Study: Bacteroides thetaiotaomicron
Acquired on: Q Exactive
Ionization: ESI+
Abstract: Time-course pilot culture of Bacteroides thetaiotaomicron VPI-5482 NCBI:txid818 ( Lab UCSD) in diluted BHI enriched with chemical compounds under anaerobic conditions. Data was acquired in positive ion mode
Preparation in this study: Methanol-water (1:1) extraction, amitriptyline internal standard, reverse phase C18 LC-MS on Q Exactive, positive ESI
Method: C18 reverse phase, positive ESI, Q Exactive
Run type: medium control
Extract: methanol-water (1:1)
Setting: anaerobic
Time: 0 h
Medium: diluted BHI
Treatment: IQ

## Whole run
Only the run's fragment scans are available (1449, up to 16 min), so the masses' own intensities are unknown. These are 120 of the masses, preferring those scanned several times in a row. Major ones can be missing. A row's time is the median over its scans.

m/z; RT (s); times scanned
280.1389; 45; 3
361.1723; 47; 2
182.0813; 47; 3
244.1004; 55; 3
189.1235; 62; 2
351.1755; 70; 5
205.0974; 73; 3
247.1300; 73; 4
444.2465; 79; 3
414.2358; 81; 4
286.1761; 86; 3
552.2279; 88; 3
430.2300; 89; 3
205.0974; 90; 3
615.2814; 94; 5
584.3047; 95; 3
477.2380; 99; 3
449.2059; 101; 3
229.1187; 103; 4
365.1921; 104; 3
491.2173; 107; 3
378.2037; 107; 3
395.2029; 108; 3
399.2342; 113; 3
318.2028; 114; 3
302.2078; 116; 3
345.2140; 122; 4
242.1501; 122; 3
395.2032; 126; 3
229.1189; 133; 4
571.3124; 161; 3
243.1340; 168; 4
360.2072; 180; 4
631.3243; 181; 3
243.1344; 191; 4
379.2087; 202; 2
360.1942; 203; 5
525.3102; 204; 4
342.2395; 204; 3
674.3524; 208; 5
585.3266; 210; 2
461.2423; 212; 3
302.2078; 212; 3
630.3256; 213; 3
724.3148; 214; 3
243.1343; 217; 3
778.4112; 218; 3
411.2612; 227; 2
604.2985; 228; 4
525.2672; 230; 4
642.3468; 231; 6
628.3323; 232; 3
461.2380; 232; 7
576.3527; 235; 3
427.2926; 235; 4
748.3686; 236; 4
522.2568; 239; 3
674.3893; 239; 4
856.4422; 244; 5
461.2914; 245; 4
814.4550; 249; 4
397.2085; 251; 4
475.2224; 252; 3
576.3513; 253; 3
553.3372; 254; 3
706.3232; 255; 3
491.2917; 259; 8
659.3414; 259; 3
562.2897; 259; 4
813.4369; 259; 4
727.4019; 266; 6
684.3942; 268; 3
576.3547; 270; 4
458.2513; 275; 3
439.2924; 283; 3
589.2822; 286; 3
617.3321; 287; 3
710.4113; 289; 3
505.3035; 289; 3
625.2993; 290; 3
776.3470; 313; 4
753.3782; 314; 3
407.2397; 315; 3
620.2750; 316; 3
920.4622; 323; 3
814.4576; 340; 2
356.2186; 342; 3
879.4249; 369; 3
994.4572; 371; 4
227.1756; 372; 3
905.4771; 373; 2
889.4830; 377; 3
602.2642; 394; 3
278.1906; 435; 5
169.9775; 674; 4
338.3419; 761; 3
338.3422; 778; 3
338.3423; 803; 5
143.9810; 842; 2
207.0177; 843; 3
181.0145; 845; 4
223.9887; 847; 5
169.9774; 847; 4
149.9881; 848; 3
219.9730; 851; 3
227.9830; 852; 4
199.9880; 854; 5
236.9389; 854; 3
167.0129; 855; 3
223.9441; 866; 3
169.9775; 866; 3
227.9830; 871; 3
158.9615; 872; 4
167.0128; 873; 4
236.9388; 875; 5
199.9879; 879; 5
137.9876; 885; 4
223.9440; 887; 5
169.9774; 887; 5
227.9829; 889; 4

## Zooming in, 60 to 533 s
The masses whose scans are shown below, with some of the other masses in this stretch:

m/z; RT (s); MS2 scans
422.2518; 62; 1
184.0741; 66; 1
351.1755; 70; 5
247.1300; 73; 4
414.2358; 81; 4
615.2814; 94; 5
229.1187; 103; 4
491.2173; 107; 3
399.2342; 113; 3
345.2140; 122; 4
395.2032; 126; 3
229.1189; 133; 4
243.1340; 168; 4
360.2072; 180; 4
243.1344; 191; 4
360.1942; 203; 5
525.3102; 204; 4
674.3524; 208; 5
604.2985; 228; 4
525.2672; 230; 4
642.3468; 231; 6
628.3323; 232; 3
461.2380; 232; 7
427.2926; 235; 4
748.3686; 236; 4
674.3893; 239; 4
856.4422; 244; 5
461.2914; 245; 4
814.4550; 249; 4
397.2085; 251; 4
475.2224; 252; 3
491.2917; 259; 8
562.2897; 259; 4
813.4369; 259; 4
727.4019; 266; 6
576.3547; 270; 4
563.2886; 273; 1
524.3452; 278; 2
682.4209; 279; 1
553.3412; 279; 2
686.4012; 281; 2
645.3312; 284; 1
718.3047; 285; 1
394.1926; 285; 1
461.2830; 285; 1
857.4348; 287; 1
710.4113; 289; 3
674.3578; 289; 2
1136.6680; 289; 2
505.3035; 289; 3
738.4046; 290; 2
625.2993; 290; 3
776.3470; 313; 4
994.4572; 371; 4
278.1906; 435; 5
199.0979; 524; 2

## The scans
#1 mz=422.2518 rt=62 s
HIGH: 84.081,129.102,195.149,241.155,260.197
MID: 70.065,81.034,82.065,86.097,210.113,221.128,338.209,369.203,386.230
Likely formula C18H35N3O8 ([M+H]+, ion C18H36N3O8+). (p = 0.79).
Fragment ions: 369.203 C18H29N2O6+ (loss of 2 H2O + NH3) | 338.209 C17H28N3O4+ | 260.197 C12H26N3O3+ (loss of C6H10O5) | 241.155 C12H21N2O3+ (loss of C6H15NO5) | 221.128 C12H17N2O2+ | 210.113 C11H16NO3+ | 195.149 C11H19N2O+ | 129.102 C6H13N2O+ | 86.097 C5H12N+ | 84.081 C5H10N+ | 82.065 C5H8N+ | 81.034 C5H5O+ | 70.065 C4H8N+

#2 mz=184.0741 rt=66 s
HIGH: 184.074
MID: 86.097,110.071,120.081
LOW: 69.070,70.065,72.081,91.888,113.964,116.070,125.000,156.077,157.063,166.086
Mass differences fit H3PO4 to 86.097. Small ions: 120.081 C8H10N+, 86.097 C5H12N+, 70.065 C4H8N+, 69.070 C5H9+. Often a marker: 120.081 (phenylalanine immonium), 70.065 (proline immonium); isomers are possible.

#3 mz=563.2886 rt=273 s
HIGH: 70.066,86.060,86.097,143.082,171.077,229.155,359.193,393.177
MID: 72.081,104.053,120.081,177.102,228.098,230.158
Small ions: 171.077 C7H11N2O3+, 143.082 C6H11N2O2+, 120.081 C8H10N+, 86.097 C5H12N+, 86.060 C4H8NO+, 72.081 C4H10N+, 70.066 C4H8N+. Often a marker: 120.081 (phenylalanine immonium), 86.097 (leucine or isoleucine immonium), 70.066 (proline immonium); isomers are possible.

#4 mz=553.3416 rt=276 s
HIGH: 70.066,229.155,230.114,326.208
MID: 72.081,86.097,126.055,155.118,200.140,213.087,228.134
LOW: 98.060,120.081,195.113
Small ions: 155.118 C8H15N2O+, 126.055 C6H8NO2+, 86.097 C5H12N+, 72.081 C4H10N+, 70.066 C4H8N+. Often a marker: 86.097 (leucine or isoleucine immonium), 70.066 (proline immonium); isomers are possible.

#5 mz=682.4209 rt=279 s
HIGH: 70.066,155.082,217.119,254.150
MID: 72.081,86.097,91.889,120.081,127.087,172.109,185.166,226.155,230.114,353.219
Small ions: 155.082 C7H11N2O2+, 127.087 C6H11N2O+, 120.081 C8H10N+, 86.097 C5H12N+, 72.081 C4H10N+, 70.066 C4H8N+. Often a marker: 86.097 (leucine or isoleucine immonium), 70.066 (proline immonium); isomers are possible.

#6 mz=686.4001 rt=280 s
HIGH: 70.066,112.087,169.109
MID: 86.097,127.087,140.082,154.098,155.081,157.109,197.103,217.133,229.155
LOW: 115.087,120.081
Tentatively CCC(C)C(NC(=O)C1CCCN1C(=O)C(Cc1ccccc1)NC(=O)C1CCCN1C(=O)CNC(=O)C(N)CCCNC(=N)N)C(=O)O or a related isomer (C33H51N9O7, [M+H]+). (p = 0.60).
Fragment ions: 229.155 C11H21N2O3+ | 197.103 C8H13N4O2+ | 169.109 C7H13N4O+ | 157.109 C6H13N4O+ | 155.081 C7H11N2O2+ | 154.098 C7H12N3O+ | 140.082 C6H10N3O+ | 127.087 C6H11N2O+ | 115.087 C5H11N2O+ | 112.087 C5H10N3+ | 86.097 C5H12N+ | 70.066 C4H8N+

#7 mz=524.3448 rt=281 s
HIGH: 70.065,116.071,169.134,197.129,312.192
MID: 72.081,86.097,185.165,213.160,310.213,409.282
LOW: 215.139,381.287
Tentatively CC(C)CC(NC(=O)C(N)C(C)C)C(=O)N1CCCC1C(=O)NC(C(=O)N1CCCC1C(=O)O)C(C)C or a related isomer (C26H45N5O6, [M+H]+). (p = 0.61). Likely class: Polypeptides.
Fragment ions: 409.282 C21H37N4O4+ (loss of C5H9NO2) | 312.192 C15H26N3O4+ | 310.213 C16H28N3O3+ | 213.160 C11H21N2O2+ | 197.129 C10H17N2O2+ | 185.165 C10H21N2O+ | 169.134 C9H17N2O+ | 116.071 C5H10NO2+ | 86.097 C5H12N+ | 72.081 C4H10N+ | 70.065 C4H8N+

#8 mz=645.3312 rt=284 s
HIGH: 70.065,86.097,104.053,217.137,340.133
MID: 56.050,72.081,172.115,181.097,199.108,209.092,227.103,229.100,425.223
Best ion formula, uncertain: C28H49N6O9S+. (p = 0.59).
Possible structures for C28H48N6O9S [M+H]+ (probability): CCC(C)C(NC(=O)C(CCSC)NC(=O)C1CCCN1C(=O)C(N)CCC(=O)O)C(=O)NCC(=O)NC(C(=O)O)C(C)C, p=0.19 | not listed, p=0.81
Fragment ions: 425.223 C20H33N4O4S+ | 227.103 C10H15N2O4+ | 217.137 C10H21N2OS+ | 209.092 C10H13N2O3+ | 199.108 C9H15N2O3+ | 181.097 C9H13N2O2+ | 172.115 C9H18NS+ | 104.053 C4H10NS+ | 86.097 C5H12N+ | 72.081 C4H10N+ | 70.065 C4H8N+ | 56.050 C3H6N+

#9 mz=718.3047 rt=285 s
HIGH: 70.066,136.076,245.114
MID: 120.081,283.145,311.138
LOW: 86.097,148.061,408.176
Small ions: 136.076 C8H10NO+, 120.081 C8H10N+, 70.066 C4H8N+. Often a marker: 136.076 (tyrosine immonium), 70.066 (proline immonium); isomers are possible.

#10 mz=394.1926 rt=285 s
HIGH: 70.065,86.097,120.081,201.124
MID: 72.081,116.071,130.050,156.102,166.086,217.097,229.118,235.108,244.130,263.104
Small ions: 156.102 C8H14NO2+, 130.050 C5H8NO3+, 120.081 C8H10N+, 116.071 C5H10NO2+, 86.097 C5H12N+, 72.081 C4H10N+, 70.065 C4H8N+. Often a marker: 120.081 (phenylalanine immonium), 86.097 (leucine or isoleucine immonium), 70.065 (proline immonium); isomers are possible.

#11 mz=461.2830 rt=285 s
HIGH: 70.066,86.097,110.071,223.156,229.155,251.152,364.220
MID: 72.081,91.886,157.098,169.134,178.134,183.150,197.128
Small ions: 169.134 C9H17N2O+, 157.098 C7H13N2O2+, 110.071 C5H8N3+, 86.097 C5H12N+, 72.081 C4H10N+, 70.066 C4H8N+. Often a marker: 110.071 (histidine immonium), 86.097 (leucine or isoleucine immonium), 70.066 (proline immonium); isomers are possible.

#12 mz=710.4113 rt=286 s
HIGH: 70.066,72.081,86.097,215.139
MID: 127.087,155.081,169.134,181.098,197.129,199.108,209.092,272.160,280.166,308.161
[M+H]+ of C33H55N7O10; probably CC(C)CC(NC(=O)C(NC(=O)C1CCCN1C(=O)C(N)CCC(=O)O)C(C)C)C(=O)NCC(=O)N1CCCC1C(=O)NC(C(=O)O)C(C)C or a near isomer. (p = 0.74).
Fragment ions: 280.166 C14H22N3O3+ | 272.160 C12H22N3O4+ | 215.139 C10H19N2O3+ | 209.092 C10H13N2O3+ | 199.108 C9H15N2O3+ | 197.129 C10H17N2O2+ | 181.098 C9H13N2O2+ | 169.134 C9H17N2O+ | 155.081 C7H11N2O2+ | 127.087 C6H11N2O+ | 86.097 C5H12N+ | 72.081 C4H10N+ | 70.066 C4H8N+

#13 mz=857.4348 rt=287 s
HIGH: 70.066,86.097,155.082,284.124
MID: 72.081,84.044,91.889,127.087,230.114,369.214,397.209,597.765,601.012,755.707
Small ions: 155.082 C7H11N2O2+, 127.087 C6H11N2O+, 86.097 C5H12N+, 84.044 C4H6NO+, 72.081 C4H10N+, 70.066 C4H8N+. Often a marker: 86.097 (leucine or isoleucine immonium), 70.066 (proline immonium); isomers are possible.

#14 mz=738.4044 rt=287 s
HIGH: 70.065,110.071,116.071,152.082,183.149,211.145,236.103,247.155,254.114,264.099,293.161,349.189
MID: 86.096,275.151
Likely formula C34H55N7O11 ([M+H]+, ion C34H56N7O11+). (p = 0.76).
Possible structures for C34H55N7O11 [M+H]+ (probability): CC(C)CC(NC(=O)C1CCCN1C(=O)C(CC(C)C)NC(=O)C(Cc1cnc[nH]1)NCC(=O)C(O)C(O)C(O)CO)C(=O)N1CCCC1C(=O)O (in silico), p=0.13 | not listed, p=0.87
Fragment ions: 293.161 C14H21N4O3+ | 275.151 C14H19N4O2+ | 254.114 C11H16N3O4+ | 247.155 C13H19N4O+ | 236.103 C11H14N3O3+ | 211.145 C11H19N2O2+ | 183.149 C10H19N2O+ | 152.082 C7H10N3O+ | 116.071 C5H10NO2+ | 110.071 C5H8N3+ | 86.096 C5H12N+ | 70.065 C4H8N+

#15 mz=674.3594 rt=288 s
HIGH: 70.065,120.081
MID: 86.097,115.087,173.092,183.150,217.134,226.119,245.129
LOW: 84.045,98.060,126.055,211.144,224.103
Small ions: 173.092 C7H13N2O3+, 120.081 C8H10N+, 115.087 C5H11N2O+, 86.097 C5H12N+, 70.065 C4H8N+. Often a marker: 120.081 (phenylalanine immonium), 70.065 (proline immonium); isomers are possible. Formula candidates: C42H48N3O5+, score 0.12.

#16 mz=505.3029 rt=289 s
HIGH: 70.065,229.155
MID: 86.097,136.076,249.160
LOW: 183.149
Tentatively CCC(C)C(NC(=O)C1CCCN1C(=O)C(NC(=O)C(N)Cc1ccc(O)cc1)C(C)CC)C(=O)O or a related isomer (C26H40N4O6, [M+H]+). (p = 0.53).
Fragment ions: 249.160 C14H21N2O2+ | 229.155 C11H21N2O3+ | 136.076 C8H10NO+ | 86.097 C5H12N+ | 70.065 C4H8N+

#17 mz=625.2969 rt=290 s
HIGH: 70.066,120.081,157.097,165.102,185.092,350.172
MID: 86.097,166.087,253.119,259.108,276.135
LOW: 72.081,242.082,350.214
Tentatively NC(=O)CCC(NC(=O)C(N)Cc1ccccc1)C(=O)N1CCCC1C(=O)NC(CO)C(=O)NC(Cc1ccccc1)C(=O)O or a related isomer (C31H40N6O8, [M+H]+). (p = 0.62).
Fragment ions: 350.172 C17H24N3O5+ | 276.135 C14H18N3O3+ | 259.108 C14H15N2O3+ | 185.092 C8H13N2O3+ | 166.087 C9H12NO2+ | 165.102 C9H13N2O+ | 157.097 C7H13N2O2+ | 120.081 C8H10N+ | 86.097 C5H12N+ | 70.066 C4H8N+

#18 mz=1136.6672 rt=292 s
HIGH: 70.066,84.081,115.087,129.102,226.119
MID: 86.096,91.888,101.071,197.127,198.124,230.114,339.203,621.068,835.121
Small ions: 129.102 C6H13N2O+, 115.087 C5H11N2O+, 101.071 C4H9N2O+, 86.096 C5H12N+, 84.081 C5H10N+, 70.066 C4H8N+. Often a marker: 84.081 (lysine or pipecolate immonium), 70.066 (proline immonium); isomers are possible.

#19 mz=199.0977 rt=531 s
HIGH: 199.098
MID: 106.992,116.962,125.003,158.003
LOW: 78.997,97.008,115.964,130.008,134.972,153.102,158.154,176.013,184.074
No confident match or formula.

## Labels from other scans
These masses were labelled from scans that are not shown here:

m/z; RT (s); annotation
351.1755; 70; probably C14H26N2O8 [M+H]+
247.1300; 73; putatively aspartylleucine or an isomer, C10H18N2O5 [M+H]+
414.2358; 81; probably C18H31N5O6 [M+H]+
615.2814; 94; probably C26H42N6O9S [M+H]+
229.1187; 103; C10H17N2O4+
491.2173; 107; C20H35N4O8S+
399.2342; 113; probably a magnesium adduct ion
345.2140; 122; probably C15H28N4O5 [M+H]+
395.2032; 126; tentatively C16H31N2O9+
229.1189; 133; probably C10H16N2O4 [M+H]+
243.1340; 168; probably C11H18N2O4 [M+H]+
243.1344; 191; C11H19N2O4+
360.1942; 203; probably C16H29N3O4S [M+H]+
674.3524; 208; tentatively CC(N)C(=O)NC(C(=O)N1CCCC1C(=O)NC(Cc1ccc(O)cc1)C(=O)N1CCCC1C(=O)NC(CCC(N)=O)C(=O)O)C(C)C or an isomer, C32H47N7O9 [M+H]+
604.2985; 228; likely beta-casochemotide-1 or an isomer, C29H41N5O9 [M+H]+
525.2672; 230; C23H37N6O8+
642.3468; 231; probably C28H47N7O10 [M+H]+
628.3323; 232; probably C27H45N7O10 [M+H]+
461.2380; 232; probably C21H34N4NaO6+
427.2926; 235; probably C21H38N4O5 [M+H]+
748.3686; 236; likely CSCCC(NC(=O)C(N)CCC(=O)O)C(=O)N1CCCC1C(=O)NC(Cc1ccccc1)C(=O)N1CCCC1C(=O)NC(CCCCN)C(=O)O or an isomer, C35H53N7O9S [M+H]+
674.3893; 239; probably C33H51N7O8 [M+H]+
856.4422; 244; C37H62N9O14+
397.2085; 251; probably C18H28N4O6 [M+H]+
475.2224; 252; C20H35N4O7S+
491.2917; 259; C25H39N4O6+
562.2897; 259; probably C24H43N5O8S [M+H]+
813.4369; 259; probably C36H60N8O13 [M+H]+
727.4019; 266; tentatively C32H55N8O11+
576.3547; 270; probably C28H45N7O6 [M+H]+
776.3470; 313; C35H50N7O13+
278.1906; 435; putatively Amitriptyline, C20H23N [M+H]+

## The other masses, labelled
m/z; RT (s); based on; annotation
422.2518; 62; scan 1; probably C18H35N3O8 [M+H]+
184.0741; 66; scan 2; unknown
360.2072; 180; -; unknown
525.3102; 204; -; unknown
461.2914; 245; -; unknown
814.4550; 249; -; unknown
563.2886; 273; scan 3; unknown
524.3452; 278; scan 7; tentatively CC(C)CC(NC(=O)C(N)C(C)C)C(=O)N1CCCC1C(=O)NC(C(=O)N1CCCC1C(=O)O)C(C)C or an isomer, C26H45N5O6 [M+H]+
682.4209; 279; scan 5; unknown
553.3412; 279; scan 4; unknown
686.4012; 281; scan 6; tentatively CCC(C)C(NC(=O)C1CCCN1C(=O)C(Cc1ccccc1)NC(=O)C1CCCN1C(=O)CNC(=O)C(N)CCCNC(=N)N)C(=O)O or an isomer, C33H51N9O7 [M+H]+
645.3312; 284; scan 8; tentatively C28H49N6O9S+
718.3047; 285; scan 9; unknown
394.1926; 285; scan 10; unknown
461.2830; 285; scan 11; unknown
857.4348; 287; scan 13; unknown
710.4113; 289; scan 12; likely CC(C)CC(NC(=O)C(NC(=O)C1CCCN1C(=O)C(N)CCC(=O)O)C(C)C)C(=O)NCC(=O)N1CCCC1C(=O)NC(C(=O)O)C(C)C or an isomer, C33H55N7O10 [M+H]+
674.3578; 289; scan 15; unknown
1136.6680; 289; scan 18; unknown
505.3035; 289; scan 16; tentatively CCC(C)C(NC(=O)C1CCCN1C(=O)C(NC(=O)C(N)Cc1ccc(O)cc1)C(C)CC)C(=O)O or an isomer, C26H40N4O6 [M+H]+
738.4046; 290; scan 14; probably C34H55N7O11 [M+H]+
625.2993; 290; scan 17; tentatively NC(=O)CCC(NC(=O)C(N)Cc1ccccc1)C(=O)N1CCCC1C(=O)NC(CO)C(=O)NC(Cc1ccccc1)C(=O)O or an isomer, C31H40N6O8 [M+H]+
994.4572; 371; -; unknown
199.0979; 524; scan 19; unknown